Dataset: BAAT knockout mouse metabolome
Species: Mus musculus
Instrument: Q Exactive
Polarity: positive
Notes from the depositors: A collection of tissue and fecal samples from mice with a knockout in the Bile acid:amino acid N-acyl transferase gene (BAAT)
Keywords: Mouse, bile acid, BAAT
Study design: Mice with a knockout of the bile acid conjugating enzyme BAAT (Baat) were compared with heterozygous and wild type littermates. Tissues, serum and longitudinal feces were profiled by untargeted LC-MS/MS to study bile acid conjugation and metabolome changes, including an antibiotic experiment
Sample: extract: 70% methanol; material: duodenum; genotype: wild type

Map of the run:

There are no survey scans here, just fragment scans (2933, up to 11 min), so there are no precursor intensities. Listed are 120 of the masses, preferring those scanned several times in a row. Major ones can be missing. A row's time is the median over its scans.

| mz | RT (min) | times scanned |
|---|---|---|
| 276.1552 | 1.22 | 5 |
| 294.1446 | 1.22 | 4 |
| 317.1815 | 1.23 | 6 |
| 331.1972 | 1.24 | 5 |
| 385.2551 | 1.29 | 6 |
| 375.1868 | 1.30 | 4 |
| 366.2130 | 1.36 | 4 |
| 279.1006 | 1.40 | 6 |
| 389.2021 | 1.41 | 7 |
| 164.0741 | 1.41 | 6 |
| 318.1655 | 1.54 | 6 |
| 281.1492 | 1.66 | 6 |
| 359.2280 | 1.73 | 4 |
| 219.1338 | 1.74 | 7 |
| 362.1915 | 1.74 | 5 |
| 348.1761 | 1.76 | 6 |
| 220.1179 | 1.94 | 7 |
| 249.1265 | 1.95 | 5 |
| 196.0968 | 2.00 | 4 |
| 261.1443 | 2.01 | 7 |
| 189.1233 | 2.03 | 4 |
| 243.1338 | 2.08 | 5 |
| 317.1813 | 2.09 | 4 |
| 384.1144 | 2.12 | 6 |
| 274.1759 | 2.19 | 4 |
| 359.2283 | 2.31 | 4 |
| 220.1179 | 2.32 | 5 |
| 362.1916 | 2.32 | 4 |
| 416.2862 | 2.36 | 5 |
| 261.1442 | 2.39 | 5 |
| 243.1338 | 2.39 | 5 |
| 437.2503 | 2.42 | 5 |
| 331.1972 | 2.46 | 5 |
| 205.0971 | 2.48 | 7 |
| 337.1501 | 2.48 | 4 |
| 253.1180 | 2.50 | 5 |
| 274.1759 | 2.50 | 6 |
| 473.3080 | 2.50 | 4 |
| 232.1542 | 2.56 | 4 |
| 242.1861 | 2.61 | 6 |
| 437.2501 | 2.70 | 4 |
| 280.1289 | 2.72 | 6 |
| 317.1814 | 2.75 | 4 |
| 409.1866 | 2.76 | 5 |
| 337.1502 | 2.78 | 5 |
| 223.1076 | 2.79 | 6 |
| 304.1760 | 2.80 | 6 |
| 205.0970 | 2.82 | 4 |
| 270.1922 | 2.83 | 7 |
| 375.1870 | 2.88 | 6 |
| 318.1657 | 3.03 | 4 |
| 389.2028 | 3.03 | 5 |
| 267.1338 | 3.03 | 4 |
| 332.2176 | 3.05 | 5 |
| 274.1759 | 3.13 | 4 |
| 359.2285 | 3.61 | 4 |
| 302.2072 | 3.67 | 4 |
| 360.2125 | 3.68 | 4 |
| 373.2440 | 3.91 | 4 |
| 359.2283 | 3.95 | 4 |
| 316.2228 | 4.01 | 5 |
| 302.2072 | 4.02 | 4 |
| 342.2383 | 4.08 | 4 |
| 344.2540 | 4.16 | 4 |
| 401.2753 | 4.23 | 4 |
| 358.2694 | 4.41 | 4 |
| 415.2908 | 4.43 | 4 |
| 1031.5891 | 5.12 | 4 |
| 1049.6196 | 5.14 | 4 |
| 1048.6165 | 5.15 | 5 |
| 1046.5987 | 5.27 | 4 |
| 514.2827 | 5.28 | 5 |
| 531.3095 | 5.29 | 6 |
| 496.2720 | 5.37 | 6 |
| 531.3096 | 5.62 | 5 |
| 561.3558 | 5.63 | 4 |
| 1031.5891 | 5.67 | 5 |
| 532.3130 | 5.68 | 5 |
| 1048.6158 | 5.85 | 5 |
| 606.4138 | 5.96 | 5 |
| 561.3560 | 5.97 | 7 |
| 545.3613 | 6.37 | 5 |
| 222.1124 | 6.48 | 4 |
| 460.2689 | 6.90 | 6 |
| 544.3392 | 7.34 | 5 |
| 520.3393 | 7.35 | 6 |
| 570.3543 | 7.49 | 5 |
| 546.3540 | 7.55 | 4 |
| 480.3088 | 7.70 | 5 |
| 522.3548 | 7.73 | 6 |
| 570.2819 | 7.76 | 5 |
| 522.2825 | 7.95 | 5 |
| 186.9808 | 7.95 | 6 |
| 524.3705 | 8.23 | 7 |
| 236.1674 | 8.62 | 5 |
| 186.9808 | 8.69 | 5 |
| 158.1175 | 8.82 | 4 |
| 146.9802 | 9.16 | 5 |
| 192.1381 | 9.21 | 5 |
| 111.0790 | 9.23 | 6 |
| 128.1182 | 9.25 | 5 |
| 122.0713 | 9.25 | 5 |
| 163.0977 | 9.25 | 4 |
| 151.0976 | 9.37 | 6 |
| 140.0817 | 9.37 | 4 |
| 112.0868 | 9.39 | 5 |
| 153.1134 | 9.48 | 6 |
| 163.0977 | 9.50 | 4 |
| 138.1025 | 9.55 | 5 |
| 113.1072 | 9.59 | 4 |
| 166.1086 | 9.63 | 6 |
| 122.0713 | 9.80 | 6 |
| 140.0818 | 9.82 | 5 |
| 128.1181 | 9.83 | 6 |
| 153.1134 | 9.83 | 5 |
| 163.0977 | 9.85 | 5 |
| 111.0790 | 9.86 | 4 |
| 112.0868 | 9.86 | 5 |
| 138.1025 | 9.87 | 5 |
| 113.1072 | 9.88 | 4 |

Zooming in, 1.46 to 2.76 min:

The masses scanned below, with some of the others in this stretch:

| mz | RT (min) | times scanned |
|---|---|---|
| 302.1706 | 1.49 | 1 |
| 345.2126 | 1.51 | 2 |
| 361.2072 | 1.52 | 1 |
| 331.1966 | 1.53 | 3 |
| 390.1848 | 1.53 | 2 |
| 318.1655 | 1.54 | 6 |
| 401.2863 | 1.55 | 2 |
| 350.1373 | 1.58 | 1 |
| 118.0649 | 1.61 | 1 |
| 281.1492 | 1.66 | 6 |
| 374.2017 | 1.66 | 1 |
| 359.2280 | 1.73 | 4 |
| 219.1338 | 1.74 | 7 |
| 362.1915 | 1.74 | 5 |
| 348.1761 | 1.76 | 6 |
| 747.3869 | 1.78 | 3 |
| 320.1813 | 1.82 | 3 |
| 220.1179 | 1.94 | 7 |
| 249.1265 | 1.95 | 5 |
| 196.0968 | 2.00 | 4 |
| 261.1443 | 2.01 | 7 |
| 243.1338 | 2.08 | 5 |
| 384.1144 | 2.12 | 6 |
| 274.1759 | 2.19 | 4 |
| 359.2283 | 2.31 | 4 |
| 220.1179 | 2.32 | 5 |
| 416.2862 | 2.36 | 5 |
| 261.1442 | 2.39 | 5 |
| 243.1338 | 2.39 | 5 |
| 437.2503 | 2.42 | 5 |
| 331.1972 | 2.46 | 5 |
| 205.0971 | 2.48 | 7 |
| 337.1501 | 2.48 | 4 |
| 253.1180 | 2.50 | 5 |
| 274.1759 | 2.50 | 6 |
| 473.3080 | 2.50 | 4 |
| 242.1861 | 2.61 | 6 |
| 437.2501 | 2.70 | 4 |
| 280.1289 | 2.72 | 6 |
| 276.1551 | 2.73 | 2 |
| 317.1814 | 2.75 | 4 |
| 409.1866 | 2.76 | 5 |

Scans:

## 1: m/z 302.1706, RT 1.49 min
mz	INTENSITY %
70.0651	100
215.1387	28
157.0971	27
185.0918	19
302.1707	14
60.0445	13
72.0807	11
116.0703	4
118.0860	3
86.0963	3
Likely Ser-Pro-Val, CC(C)C(NC(=O)C1CCCN1C(=O)C(N)CO)C(=O)O or a close isomer (C13H23N3O5, [M+H]+).
Assigned peaks: 60.0445: C2H6NO+; 70.0651: C4H8N+; 72.0807: C4H10N+; 157.0971: C7H13N2O2+; 185.0918: C8H13N2O3+; 215.1387: C10H19N2O3+ loss of C3H5NO2; 302.1707: C13H24N3O5+ precursor

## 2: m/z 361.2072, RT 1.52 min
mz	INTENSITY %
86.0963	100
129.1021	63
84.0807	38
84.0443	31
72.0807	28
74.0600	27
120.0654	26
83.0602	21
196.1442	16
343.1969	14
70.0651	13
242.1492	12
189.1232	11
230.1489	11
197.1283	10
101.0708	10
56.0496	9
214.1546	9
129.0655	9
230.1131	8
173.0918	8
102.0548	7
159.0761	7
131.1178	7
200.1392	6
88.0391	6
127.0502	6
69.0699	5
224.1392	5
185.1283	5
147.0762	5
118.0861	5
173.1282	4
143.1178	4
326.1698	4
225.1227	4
[M+H]+ of C15H28N4O6; a weak lead is Leu-Gln-Thr, CC(C)CC(N)C(=O)NC(CCC(N)=O)C(=O)NC(C(=O)O)C(C)O or something close to it.
Candidates for C15H28N4O6 [M+H]+, with the chance of each: Leu-Gln-Thr, CC(C)CC(N)C(=O)NC(CCC(N)=O)C(=O)NC(C(=O)O)C(C)O: 0.29; Leu-Thr-Gln, CC(C)CC(N)C(=O)NC(C(=O)NC(CCC(N)=O)C(=O)O)C(C)O: 0.05; Ile-Gln-Thr, CCC(C)C(N)C(=O)NC(CCC(N)=O)C(=O)NC(C(=O)O)C(C)O: 0.05; none of these: 0.61
Assigned peaks: 56.0496: C3H6N+; 69.0699: C5H9+; 70.0651: C4H8N+; 72.0807: C4H10N+; 74.0600: C3H8NO+; 83.0602: C4H7N2+; 84.0443: C4H6NO+; 84.0807: C5H10N+; 86.0963: C5H12N+; 88.0391: C3H6NO2+; 101.0708: C4H9N2O+; 102.0548: C4H8NO2+; 118.0861: C5H12NO2+; 120.0654: C4H10NO3+; 127.0502: C5H7N2O2+; 129.0655: C5H9N2O2+; 129.1021: C6H13N2O+; 131.1178: C6H15N2O+; 143.1178: C7H15N2O+; 147.0762: C5H11N2O3+; 159.0761: C6H11N2O3+; 173.0918: C7H13N2O3+; 173.1282: C8H17N2O2+; 185.1283: C9H17N2O2+; 189.1232: C8H17N2O3+; 196.1442: C10H18N3O+; 197.1283: C10H17N2O2+; 200.1392: C9H18N3O2+; 214.1546: C10H20N3O2+; 224.1392: C11H18N3O2+; 225.1227: C11H17N2O3+; 230.1131: C9H16N3O4+; 230.1489: C10H20N3O3+; 242.1492: C11H20N3O3+; 326.1698: C15H24N3O5+ loss of H2O + NH3; 343.1969: C15H27N4O5+ loss of H2O

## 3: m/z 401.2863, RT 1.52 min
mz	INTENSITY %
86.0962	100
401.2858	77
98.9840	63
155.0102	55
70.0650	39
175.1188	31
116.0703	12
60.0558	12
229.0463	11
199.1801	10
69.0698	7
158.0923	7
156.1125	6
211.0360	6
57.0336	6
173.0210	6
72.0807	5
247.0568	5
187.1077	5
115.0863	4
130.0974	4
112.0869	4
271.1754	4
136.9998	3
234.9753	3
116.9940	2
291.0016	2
[M+H]+ of C18H36N6O4; a weak lead is Ile-Arg-Leu, CCC(C)C(N)C(=O)NC(CCCN=C(N)N)C(=O)NC(CC(C)C)C(=O)O or something close to it. Class: Polypeptides.
Assigned peaks: 57.0336: C3H5O+; 69.0698: C5H9+; 70.0650: C4H8N+; 72.0807: C4H10N+; 86.0962: C5H12N+; 115.0863: C5H11N2O+; 116.0703: C5H10NO2+; 130.0974: C5H12N3O+; 156.1125: C7H14N3O+; 158.0923: C6H12N3O2+; 175.1188: C6H15N4O2+; 187.1077: C8H15N2O3+; 199.1801: C11H23N2O+; 401.2858: C18H37N6O4+ precursor

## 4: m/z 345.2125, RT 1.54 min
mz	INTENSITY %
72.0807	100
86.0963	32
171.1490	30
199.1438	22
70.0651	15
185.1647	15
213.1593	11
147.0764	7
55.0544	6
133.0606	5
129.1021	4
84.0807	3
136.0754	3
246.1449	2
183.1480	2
C15H29N4O5+; most likely C15H28N4O5 as [M+H]+. No structure assigned.
Assigned peaks: 55.0544: C4H7+; 70.0651: C4H8N+; 72.0807: C4H10N+; 86.0963: C5H12N+; 133.0606: C4H9N2O3+; 147.0764: C5H11N2O3+; 171.1490: C9H19N2O+; 185.1647: C10H21N2O+; 199.1438: C10H19N2O2+; 213.1593: C11H21N2O2+

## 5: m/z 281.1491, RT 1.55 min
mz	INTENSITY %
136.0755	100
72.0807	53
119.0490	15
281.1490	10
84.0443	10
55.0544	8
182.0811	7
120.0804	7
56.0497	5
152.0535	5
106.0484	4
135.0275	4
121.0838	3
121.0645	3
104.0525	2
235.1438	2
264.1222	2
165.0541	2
Likely Val-Tyr, CC(C)C(N)C(=O)NC(Cc1ccc(O)cc1)C(=O)O or a close isomer (C14H20N2O4, [M+H]+).
Assigned peaks: 55.0544: C4H7+; 56.0497: C3H6N+; 72.0807: C4H10N+; 84.0443: C4H6NO+; 119.0490: C8H7O+; 120.0804: C8H10N+; 136.0755: C8H10NO+; 182.0811: C9H12NO3+ loss of C5H9NO; 281.1490: C14H21N2O4+ precursor

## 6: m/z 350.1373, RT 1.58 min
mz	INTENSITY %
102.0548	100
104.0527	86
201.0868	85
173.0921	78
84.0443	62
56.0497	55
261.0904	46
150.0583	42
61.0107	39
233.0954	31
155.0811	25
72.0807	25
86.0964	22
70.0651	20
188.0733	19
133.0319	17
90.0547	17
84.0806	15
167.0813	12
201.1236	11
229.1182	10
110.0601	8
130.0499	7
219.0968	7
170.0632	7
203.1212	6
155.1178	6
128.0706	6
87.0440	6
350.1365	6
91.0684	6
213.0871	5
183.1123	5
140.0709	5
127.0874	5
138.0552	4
[M+H]+ of C13H23N3O6S; a weak lead is Glu-Ala-Met, CSCCC(NC(=O)C(C)NC(=O)C(N)CCC(=O)O)C(=O)O or something close to it.
Assigned peaks: 56.0497: C3H6N+; 61.0107: C2H5S+; 70.0651: C4H8N+; 72.0807: C4H10N+; 84.0443: C4H6NO+; 84.0806: C5H10N+; 86.0964: C5H12N+; 87.0440: C4H7O2+; 90.0547: C3H8NO2+; 102.0548: C4H8NO2+; 104.0527: C4H10NS+; 110.0601: C6H8NO+; 127.0874: C6H11N2O+; 128.0706: C6H10NO2+; 130.0499: C5H8NO3+; 133.0319: C5H9O2S+; 138.0552: C7H8NO2+; 140.0709: C7H10NO2+; 150.0583: C5H12NO2S+; 155.0811: C7H11N2O2+; 155.1178: C8H15N2O+; 167.0813: C8H11N2O2+; 170.0632: C8H12NOS+; 173.0921: C7H13N2O3+; 183.1123: C9H15N2O2+; 188.0733: C8H14NO2S+; 201.0868: C8H13N2O4+; 201.1236: C9H17N2O3+; 203.1212: C9H19N2OS+; 213.0871: C9H13N2O4+; 219.0968: C8H15N2O5+; 229.1182: C10H17N2O4+; 233.0954: C9H17N2O3S+; 261.0904: C10H17N2O4S+ loss of C3H7NO2; 350.1365: C13H24N3O6S+ precursor

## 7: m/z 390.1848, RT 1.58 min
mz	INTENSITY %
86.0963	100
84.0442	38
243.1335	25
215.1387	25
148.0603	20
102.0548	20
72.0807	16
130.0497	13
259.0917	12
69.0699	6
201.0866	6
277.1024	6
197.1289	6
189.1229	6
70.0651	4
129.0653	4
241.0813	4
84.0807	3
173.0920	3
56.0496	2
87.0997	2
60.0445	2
[M+H]+ of C16H27N3O8; a weak lead is Leu-Glu-Glu, CC(C)CC(N)C(=O)NC(CCC(=O)O)C(=O)NC(CCC(=O)O)C(=O)O or something close to it.
Candidates for C16H27N3O8 [M+H]+, with the chance of each: Leu-Glu-Glu, CC(C)CC(N)C(=O)NC(CCC(=O)O)C(=O)NC(CCC(=O)O)C(=O)O: 0.40; Ile-Glu-Glu, CCC(C)C(N)C(=O)NC(CCC(=O)O)C(=O)NC(CCC(=O)O)C(=O)O: 0.06; none of these: 0.54
Assigned peaks: 69.0699: C5H9+; 72.0807: C4H10N+; 84.0442: C4H6NO+; 86.0963: C5H12N+; 102.0548: C4H8NO2+; 130.0497: C5H8NO3+; 148.0603: C5H10NO4+; 189.1229: C8H17N2O3+; 197.1289: C10H17N2O2+; 201.0866: C8H13N2O4+; 215.1387: C10H19N2O3+; 243.1335: C11H19N2O4+; 259.0917: C10H15N2O6+; 277.1024: C10H17N2O7+

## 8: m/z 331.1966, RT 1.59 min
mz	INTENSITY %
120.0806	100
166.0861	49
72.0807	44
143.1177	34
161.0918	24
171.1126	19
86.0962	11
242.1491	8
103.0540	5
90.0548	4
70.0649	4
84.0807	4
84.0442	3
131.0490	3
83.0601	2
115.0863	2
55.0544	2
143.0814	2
Tentative composition C14H27N4O5+.
Assigned peaks: 70.0649: C4H8N+; 72.0807: C4H10N+; 86.0962: C5H12N+; 90.0548: C3H8NO2+; 103.0540: C8H7+; 120.0806: C8H10N+; 143.1177: C7H15N2O+; 161.0918: C6H13N2O3+; 166.0861: C9H12NO2+; 171.1126: C8H15N2O2+; 242.1491: C11H20N3O3+ loss of C3H7NO2

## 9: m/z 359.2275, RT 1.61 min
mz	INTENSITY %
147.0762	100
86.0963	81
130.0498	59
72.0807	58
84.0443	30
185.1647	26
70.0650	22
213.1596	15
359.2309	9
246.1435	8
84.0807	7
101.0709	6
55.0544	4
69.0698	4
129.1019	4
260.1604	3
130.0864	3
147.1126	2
C16H31N4O5+; most likely C16H30N4O5 as [M+H]+. No structure assigned.
Candidates for C16H30N4O5 [M+H]+, with the chance of each: Val-Leu-Gln, CC(C)CC(NC(=O)C(N)C(C)C)C(=O)NC(CCC(N)=O)C(=O)O: 0.21; Val-Ile-Gln, CCC(C)C(NC(=O)C(N)C(C)C)C(=O)NC(CCC(N)=O)C(=O)O: 0.12; none of these: 0.67
Assigned peaks: 55.0544: C4H7+; 70.0650: C4H8N+; 72.0807: C4H10N+; 84.0443: C4H6NO+; 84.0807: C5H10N+; 86.0963: C5H12N+; 101.0709: C4H9N2O+; 130.0498: C5H8NO3+; 147.0762: C5H11N2O3+; 185.1647: C10H21N2O+; 213.1596: C11H21N2O2+; 359.2309: C16H31N4O5+ precursor

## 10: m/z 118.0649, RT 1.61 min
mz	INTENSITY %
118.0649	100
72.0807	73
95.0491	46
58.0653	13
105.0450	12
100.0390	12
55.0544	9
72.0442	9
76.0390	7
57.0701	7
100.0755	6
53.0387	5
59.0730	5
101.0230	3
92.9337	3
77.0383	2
Tentative composition C8H8N+.

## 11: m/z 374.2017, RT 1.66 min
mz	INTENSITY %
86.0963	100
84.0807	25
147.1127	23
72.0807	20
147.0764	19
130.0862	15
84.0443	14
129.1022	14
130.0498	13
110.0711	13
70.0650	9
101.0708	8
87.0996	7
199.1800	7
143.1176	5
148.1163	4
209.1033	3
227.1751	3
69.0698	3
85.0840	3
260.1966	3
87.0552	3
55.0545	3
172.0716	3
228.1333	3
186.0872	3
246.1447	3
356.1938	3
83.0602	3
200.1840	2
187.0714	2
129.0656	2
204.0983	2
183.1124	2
Candidate ion formulas, none certain: C15H28N5O6+, score 0.43. Low-mass fragments fit 147.1127 C6H15N2O2+, 147.0764 C5H11N2O3+, 130.0862 C6H12NO2+, 130.0498 C5H8NO3+, 129.1022 C6H13N2O+, 110.0711 C5H8N3+, 101.0708 C4H9N2O+, 86.0963 C5H12N+, 84.0807 C5H10N+, 84.0443 C4H6NO+, 72.0807 C4H10N+, 70.0650 C4H8N+. Possible markers: 86.0963 (leucine or isoleucine immonium), 84.0807 (lysine or pipecolate immonium).

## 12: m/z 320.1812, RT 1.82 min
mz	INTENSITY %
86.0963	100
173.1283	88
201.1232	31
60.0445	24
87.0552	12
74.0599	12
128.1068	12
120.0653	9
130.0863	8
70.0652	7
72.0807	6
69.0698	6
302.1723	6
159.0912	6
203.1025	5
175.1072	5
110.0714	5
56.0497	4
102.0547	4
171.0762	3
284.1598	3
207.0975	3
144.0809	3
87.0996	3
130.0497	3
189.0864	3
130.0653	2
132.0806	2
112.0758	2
C13H26N3O6+; most likely C13H25N3O6 as [M+H]+. No structure assigned.
Assigned peaks: 60.0445: C2H6NO+; 69.0698: C5H9+; 70.0652: C4H8N+; 72.0807: C4H10N+; 74.0599: C3H8NO+; 86.0963: C5H12N+; 87.0552: C3H7N2O+; 110.0714: C5H8N3+; 120.0653: C4H10NO3+; 128.1068: C7H14NO+; 130.0863: C6H12NO2+; 159.0912: C10H11N2+; 173.1283: C8H17N2O2+; 175.1072: C7H15N2O3+; 201.1232: C9H17N2O3+; 203.1025: C8H15N2O4+

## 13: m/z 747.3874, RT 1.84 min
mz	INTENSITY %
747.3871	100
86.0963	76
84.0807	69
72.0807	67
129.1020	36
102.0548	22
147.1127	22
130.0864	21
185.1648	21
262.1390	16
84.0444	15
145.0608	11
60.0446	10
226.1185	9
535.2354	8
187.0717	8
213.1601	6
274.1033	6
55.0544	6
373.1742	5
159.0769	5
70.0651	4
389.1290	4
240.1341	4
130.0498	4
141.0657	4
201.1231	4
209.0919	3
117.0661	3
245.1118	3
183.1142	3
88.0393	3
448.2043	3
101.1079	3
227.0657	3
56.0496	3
[M+H]+ of C31H54N8O13; a weak lead is CC(C)CC(NC(=O)C(N)C(C)C)C(=O)NC(CO)C(=O)NCC(=O)NC(CCC(=O)O)C(=O)NC(CC(=O)O)C(=O)NC(CCCCN)C(=O)O or something close to it.
Candidates for C31H54N8O13 [M+H]+, with the chance of each: CC(C)CC(NC(=O)C(N)C(C)C)C(=O)NC(CO)C(=O)NCC(=O)NC(CCC(=O)O)C(=O)NC(CC(=O)O)C(=O)NC(CCCCN)C(=O)O: 0.33; none of these: 0.67
Assigned peaks: 55.0544: C4H7+; 60.0446: C2H6NO+; 70.0651: C4H8N+; 72.0807: C4H10N+; 84.0444: C4H6NO+; 84.0807: C5H10N+; 86.0963: C5H12N+; 88.0393: C3H6NO2+; 102.0548: C4H8NO2+; 117.0661: C4H9N2O2+; 129.1020: C6H13N2O+; 130.0498: C5H8NO3+; 130.0864: C6H12NO2+; 141.0657: C6H9N2O2+; 145.0608: C5H9N2O3+; 147.1127: C6H15N2O2+; 159.0769: C6H11N2O3+; 185.1648: C10H21N2O+; 201.1231: C9H17N2O3+; 209.0919: C10H13N2O3+; 213.1601: C11H21N2O2+; 226.1185: C10H16N3O3+; 240.1341: C11H18N3O3+; 262.1390: C10H20N3O5+; 274.1033: C10H16N3O6+; 535.2354: C20H35N6O11+; 747.3871: C31H55N8O13+ precursor

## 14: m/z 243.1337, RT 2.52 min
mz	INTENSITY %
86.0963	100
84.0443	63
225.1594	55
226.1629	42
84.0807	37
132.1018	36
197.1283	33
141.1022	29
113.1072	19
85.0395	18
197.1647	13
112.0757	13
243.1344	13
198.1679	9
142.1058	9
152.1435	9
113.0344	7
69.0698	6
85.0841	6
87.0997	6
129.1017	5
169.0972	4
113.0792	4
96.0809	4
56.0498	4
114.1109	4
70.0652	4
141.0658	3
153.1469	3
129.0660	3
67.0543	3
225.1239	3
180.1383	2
C11H19N2O4+; most likely C11H18N2O4 as [M+H]+. No structure assigned. Class: Carboxylic acids and derivatives.
Assigned peaks: 69.0698: C5H9+; 84.0443: C4H6NO+; 84.0807: C5H10N+; 85.0395: C3H5N2O+; 86.0963: C5H12N+; 112.0757: C6H10NO+; 113.0344: C4H5N2O2+; 113.1072: C6H13N2+; 129.1017: C6H13N2O+; 132.1018: C6H14NO2+; 141.1022: C7H13N2O+; 152.1435: C10H18N+ loss of CHNO4; 169.0972: C8H13N2O2+ loss of C3H6O2; 197.1283: C10H17N2O2+ loss of CH2O2; 243.1344: C11H19N2O4+ precursor

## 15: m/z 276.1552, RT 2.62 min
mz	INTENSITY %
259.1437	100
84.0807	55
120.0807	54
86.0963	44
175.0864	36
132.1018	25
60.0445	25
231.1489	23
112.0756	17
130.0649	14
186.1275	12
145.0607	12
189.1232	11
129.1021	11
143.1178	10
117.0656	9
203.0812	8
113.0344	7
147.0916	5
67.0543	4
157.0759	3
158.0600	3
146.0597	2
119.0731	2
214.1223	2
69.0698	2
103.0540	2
C11H22N3O5+; most likely C11H21N3O5 as [M+H]+. No structure assigned. This scan alone may not settle the call.
Candidates for C11H21N3O5 [M+H]+, with the chance of each: Ser-Gly-Leu, CC(C)CC(NC(=O)CNC(=O)C(N)CO)C(=O)O: 0.33; Ser-Gly-Ile, CCC(C)C(NC(=O)CNC(=O)C(N)CO)C(=O)O: 0.04; none of these: 0.63
Assigned peaks: 60.0445: C2H6NO+; 67.0543: C5H7+; 84.0807: C5H10N+; 86.0963: C5H12N+; 112.0756: C6H10NO+; 113.0344: C4H5N2O2+; 117.0656: C4H9N2O2+; 120.0807: C8H10N+; 129.1021: C6H13N2O+; 130.0649: C9H8N+; 132.1018: C6H14NO2+; 143.1178: C7H15N2O+; 145.0607: C5H9N2O3+; 147.0916: C9H11N2+; 175.0864: C10H11N2O+; 189.1232: C8H17N2O3+ loss of C3H5NO2

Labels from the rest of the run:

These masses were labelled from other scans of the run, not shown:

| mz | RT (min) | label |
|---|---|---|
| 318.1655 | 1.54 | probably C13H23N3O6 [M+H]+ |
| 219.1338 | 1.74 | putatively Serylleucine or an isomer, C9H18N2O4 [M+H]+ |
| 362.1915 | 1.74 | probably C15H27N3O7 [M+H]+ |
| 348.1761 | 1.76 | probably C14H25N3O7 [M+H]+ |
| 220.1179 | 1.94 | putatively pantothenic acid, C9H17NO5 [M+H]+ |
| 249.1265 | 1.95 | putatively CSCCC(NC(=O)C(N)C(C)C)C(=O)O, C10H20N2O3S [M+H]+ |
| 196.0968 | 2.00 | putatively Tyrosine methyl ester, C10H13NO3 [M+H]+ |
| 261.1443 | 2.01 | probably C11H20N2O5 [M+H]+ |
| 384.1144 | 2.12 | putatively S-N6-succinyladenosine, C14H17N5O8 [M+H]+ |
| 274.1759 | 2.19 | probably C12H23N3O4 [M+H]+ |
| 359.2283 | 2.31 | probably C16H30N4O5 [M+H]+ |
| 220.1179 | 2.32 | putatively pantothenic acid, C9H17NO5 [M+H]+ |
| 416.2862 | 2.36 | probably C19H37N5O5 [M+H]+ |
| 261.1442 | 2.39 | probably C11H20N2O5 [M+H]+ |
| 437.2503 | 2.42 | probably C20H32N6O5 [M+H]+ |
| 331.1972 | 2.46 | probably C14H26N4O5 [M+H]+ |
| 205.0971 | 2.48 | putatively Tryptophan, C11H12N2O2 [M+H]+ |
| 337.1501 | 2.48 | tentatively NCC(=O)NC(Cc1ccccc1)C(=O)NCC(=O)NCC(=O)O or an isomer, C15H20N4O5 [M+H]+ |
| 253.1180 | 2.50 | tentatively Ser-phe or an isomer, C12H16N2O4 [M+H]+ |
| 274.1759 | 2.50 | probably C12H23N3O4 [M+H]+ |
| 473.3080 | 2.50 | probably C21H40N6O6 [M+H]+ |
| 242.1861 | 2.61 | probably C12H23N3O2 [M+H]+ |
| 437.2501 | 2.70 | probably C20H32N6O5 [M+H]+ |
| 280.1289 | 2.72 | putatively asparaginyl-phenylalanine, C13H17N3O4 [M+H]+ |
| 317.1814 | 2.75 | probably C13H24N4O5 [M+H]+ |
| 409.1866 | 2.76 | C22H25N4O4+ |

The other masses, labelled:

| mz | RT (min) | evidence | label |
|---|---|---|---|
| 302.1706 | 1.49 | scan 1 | likely Ser-Pro-Val or an isomer, C13H23N3O5 [M+H]+ |
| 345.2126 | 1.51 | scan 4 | probably C15H28N4O5 [M+H]+ |
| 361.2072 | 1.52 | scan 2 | tentatively Leu-Gln-Thr or an isomer, C15H28N4O6 [M+H]+ |
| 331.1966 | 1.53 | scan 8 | tentatively C14H27N4O5+ |
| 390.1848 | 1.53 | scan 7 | tentatively Leu-Glu-Glu or an isomer, C16H27N3O8 [M+H]+ |
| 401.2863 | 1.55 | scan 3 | tentatively Ile-Arg-Leu or an isomer, C18H36N6O4 [M+H]+ |
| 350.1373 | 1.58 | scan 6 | tentatively Glu-Ala-Met or an isomer, C13H23N3O6S [M+H]+ |
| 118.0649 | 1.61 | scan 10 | tentatively C8H8N+ |
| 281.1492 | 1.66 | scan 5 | likely Val-Tyr or an isomer, C14H20N2O4 [M+H]+ |
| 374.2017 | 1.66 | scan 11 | not assigned |
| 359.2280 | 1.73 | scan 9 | probably C16H30N4O5 [M+H]+ |
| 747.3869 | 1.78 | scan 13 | tentatively CC(C)CC(NC(=O)C(N)C(C)C)C(=O)NC(CO)C(=O)NCC(=O)NC(CCC(=O)O)C(=O)NC(CC(=O)O)C(=O)NC(CCCCN)C(=O)O or an isomer, C31H54N8O13 [M+H]+ |
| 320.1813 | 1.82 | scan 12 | probably C13H25N3O6 [M+H]+ |
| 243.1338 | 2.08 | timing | probably [M+H-H2O]+ of the molecule that gives 261.1443 (C11H20N2O5) |
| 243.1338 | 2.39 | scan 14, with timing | probably [M+H-H2O]+ of the molecule that gives 261.1442 (C11H20N2O5) |
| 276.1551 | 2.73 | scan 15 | probably C11H21N3O5 [M+H]+ |

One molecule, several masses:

- At 2.01 min, 2 masses probably come from one molecule, C11H20N2O5: 261.1443 [M+H]+ and 243.1338 [M+H-H2O]+.
- At 2.39 min, 2 masses probably come from one molecule, C11H20N2O5: 261.1442 [M+H]+ and 243.1338 [M+H-H2O]+.